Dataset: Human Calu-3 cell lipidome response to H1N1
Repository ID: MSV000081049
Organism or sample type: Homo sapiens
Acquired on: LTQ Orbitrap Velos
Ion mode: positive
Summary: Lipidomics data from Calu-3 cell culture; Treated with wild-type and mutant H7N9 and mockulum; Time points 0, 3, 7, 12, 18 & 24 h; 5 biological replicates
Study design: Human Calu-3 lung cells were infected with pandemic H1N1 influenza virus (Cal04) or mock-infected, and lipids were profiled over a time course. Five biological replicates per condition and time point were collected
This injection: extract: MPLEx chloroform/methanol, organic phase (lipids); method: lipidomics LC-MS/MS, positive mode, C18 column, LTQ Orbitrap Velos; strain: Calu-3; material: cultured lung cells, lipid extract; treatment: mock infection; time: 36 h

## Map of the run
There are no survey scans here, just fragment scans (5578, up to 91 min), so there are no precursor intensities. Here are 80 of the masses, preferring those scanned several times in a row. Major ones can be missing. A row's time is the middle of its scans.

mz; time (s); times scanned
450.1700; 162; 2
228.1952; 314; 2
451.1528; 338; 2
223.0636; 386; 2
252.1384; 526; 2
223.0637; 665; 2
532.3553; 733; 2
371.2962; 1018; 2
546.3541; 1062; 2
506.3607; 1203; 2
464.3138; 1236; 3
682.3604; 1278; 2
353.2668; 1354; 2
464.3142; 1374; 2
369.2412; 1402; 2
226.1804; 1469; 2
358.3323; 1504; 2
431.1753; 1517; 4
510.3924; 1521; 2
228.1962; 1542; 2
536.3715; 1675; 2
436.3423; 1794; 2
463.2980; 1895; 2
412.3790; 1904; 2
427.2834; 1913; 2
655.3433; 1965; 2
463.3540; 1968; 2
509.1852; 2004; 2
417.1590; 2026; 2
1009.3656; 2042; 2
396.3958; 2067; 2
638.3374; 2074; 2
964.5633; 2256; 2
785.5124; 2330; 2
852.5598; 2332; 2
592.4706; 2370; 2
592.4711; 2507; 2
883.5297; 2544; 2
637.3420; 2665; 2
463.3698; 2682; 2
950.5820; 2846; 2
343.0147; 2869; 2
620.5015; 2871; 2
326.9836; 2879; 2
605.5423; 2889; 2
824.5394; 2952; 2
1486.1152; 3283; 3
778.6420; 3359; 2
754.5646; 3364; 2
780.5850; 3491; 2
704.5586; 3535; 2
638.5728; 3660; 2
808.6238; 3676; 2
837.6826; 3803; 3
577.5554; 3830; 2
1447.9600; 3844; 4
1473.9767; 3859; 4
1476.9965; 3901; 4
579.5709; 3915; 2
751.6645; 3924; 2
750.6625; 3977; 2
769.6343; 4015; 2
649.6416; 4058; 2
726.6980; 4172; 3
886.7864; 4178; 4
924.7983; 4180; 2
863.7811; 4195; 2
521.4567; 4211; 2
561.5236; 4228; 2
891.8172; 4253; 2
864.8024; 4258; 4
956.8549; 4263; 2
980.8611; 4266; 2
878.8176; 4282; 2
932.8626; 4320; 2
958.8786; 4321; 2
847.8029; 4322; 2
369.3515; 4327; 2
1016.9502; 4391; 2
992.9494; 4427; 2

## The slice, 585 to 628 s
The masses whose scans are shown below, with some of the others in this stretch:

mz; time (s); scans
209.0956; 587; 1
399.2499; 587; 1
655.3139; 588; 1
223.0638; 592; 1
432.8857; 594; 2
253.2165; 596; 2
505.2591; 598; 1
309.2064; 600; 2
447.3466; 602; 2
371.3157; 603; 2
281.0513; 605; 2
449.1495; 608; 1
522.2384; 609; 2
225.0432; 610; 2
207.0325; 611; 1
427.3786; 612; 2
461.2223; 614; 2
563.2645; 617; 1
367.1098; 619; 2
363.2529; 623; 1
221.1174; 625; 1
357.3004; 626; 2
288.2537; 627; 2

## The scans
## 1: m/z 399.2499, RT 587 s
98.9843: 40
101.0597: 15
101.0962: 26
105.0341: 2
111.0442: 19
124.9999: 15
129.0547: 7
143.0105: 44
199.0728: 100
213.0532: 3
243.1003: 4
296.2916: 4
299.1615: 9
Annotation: Likely Tri(butoxyethyl)phosphate, CCCCOCCOP(=O)(OCCOCCCC)OCCOCCCC or a close isomer (C18H39O7P, [M+H]+).
Peaks: 98.9843: H4O4P+; 101.0597: C5H9O2+; 101.0962: C6H13O+; 111.0442: C6H7O2+; 124.9999: C2H6O4P+; 129.0547: C6H9O3+; 143.0105: C2H8O5P+; 199.0728: C6H16O5P+; 299.1615: C12H28O6P+
Ranked candidates for C18H39O7P [M+H]+: 44% Tri(butoxyethyl)phosphate, CCCCOCCOP(=O)(OCCOCCCC)OCCOCCCC; 56% not listed

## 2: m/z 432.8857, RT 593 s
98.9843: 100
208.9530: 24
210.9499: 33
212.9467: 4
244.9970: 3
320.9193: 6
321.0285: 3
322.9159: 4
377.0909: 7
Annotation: Reads as inorganic or metal-containing ion.

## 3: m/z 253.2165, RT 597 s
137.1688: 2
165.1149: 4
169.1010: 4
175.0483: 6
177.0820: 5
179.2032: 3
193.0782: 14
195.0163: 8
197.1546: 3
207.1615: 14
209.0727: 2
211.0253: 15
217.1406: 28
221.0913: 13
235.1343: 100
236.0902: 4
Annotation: Ion formula C16H29O2+; adduct and structure open. A better scan would help confirm this. Some main peaks are unassigned, so the spectrum may be mixed.

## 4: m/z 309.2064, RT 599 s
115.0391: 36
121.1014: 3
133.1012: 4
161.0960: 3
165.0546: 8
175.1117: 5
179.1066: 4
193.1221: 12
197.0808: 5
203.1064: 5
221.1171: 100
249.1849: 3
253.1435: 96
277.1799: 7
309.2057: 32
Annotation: Ion formula C18H29O4+; adduct and structure open.
Peaks: 115.0391: C5H7O3+; 133.1012: C10H13+; 165.0546: C9H9O3+; 175.1117: C12H15O+; 193.1221: C12H17O2+; 197.0808: C10H13O4+; 221.1171: C13H17O3+ (loss of C5H12O); 253.1435: C14H21O4+ (loss of C4H8); 277.1799: C17H25O3+ (loss of CH4O); 309.2057: precursor

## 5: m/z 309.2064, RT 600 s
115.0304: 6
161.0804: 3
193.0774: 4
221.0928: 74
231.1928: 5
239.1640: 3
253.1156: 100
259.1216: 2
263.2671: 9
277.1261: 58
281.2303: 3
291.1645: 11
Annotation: Ion formula C18H29O4+; adduct and structure open. A better scan would help confirm this. Some main peaks are unassigned, so the spectrum may be mixed.

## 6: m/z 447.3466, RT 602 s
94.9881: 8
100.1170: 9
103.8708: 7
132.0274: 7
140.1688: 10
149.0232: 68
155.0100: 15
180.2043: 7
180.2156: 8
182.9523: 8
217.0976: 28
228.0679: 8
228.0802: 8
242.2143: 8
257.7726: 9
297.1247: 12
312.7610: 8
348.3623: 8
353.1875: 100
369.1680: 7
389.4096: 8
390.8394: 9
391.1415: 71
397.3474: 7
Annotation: Ion formula probably C28H47O4+. A better scan would help confirm this.

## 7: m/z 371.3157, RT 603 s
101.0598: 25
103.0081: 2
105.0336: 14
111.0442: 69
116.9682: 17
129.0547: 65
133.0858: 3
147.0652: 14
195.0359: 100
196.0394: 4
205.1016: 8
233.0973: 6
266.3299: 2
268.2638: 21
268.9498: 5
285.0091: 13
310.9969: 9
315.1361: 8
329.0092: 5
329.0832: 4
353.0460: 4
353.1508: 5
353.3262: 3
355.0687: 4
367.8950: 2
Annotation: Ion formula C22H43O4+; adduct and structure open.
Peaks: 101.0598: C5H9O2+; 105.0336: C7H5O+; 111.0442: C6H7O2+; 129.0547: C6H9O3+; 147.0652: C6H11O4+

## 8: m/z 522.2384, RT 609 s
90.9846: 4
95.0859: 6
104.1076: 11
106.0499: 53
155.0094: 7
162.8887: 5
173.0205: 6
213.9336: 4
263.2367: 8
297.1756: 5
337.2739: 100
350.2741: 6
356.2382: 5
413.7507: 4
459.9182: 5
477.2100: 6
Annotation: Low-mass fragments fit 106.0499 C3H8NO3+, 104.1076 C5H14NO+, 95.0859 C7H11+. No formula scored well. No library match.

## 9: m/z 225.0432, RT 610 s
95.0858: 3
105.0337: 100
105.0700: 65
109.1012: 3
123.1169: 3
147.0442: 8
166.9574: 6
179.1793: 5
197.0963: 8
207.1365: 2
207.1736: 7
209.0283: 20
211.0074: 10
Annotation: Low-mass fragments fit 105.0700 C8H9+. Formula candidates: C10H10ClN2O2+, score 0.29. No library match.

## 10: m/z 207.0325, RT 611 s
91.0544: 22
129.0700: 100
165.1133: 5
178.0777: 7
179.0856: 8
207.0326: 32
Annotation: Low-mass fragments fit 91.0544 C7H7+. Possible markers: 91.0544 (benzyl or tropylium). No formula scored well. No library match.

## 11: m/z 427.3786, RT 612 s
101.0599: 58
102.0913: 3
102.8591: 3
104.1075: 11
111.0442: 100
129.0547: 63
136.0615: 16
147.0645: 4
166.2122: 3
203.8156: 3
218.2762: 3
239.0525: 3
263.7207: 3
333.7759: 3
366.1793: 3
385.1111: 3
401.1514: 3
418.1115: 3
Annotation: Likely formula C26H50O4 ([M+H]+, ion C26H51O4+). Class: Fatty Acyls. A better scan would help confirm this.
Peaks: 101.0599: C5H9O2+; 111.0442: C6H7O2+; 129.0547: C6H9O3+; 147.0645: C6H11O4+

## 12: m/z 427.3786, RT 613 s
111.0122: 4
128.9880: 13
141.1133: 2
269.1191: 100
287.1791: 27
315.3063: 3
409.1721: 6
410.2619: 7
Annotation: Ion formula C26H51O4+; adduct and structure open. A better scan would help confirm this. Some main peaks are unassigned, so the spectrum may be mixed.

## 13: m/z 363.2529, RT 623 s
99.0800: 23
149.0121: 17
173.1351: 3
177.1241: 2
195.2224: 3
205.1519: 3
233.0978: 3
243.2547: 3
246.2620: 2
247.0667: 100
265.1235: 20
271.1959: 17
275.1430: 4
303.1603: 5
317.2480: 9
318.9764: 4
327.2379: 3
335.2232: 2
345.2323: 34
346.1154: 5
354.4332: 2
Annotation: Ion formula probably C22H35O4+. Some main peaks are unassigned, so the spectrum may be mixed.

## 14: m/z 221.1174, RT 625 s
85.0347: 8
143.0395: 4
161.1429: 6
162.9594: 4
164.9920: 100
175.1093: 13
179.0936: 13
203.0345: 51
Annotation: Ion formula probably C13H17O3+. May be an in-source fragment. Some main peaks are unassigned, so the spectrum may be mixed.

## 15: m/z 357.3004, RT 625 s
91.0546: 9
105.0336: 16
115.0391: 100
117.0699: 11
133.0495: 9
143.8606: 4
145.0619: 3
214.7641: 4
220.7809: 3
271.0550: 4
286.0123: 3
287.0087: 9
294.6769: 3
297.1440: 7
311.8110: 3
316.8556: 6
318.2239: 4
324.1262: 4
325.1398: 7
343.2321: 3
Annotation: Formula candidates: C21H41O4+, score 0.51. The first would be C21H40O4 as [M+H]+. If C21H41O4+: fragment formulas: 133.0495 C5H9O4+, 117.0699 C9H9+, 115.0391 C5H7O3+, 105.0336 C7H5O+, 91.0546 C7H7+. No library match.

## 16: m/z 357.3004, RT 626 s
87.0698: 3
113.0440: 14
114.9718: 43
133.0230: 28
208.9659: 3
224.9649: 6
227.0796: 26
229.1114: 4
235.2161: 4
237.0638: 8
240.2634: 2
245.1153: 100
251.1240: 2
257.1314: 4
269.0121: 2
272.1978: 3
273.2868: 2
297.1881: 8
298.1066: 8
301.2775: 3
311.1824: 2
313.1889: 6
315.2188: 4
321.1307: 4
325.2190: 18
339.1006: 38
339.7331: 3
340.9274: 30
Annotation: Ion formula C21H41O4+; adduct and structure open. A better scan would help confirm this. Some main peaks are unassigned, so the spectrum may be mixed.

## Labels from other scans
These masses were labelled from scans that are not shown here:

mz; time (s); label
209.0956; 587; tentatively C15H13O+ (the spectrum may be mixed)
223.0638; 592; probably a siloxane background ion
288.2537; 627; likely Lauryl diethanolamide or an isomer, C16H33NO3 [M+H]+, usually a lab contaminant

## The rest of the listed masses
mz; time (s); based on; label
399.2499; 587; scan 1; likely Tri(butoxyethyl)phosphate or an isomer, C18H39O7P [M+H]+, usually a lab contaminant
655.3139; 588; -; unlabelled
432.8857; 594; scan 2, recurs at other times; probably an inorganic or metal-containing ion (perhaps background, or a peak's tail)
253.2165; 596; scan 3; probably C16H29O2+ (the spectrum may be mixed)
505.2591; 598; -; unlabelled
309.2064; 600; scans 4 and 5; C18H29O4+
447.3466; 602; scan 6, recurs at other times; tentatively C28H47O4+ (perhaps background, or a peak's tail)
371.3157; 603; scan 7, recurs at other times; C22H43O4+ (perhaps background, or a peak's tail)
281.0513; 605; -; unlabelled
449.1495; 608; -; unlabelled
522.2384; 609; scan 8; unlabelled
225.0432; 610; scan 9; unlabelled
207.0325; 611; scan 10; unlabelled
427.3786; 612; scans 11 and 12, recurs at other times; probably C26H50O4 [M+H]+ (perhaps background, or a peak's tail)
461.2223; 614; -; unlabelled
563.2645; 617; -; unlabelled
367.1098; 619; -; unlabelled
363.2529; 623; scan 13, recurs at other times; tentatively C22H35O4+ (the spectrum may be mixed) (perhaps background, or a peak's tail)
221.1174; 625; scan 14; tentatively C13H17O3+ (the spectrum may be mixed)
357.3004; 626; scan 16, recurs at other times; probably C21H41O4+ (the spectrum may be mixed) (perhaps background, or a peak's tail)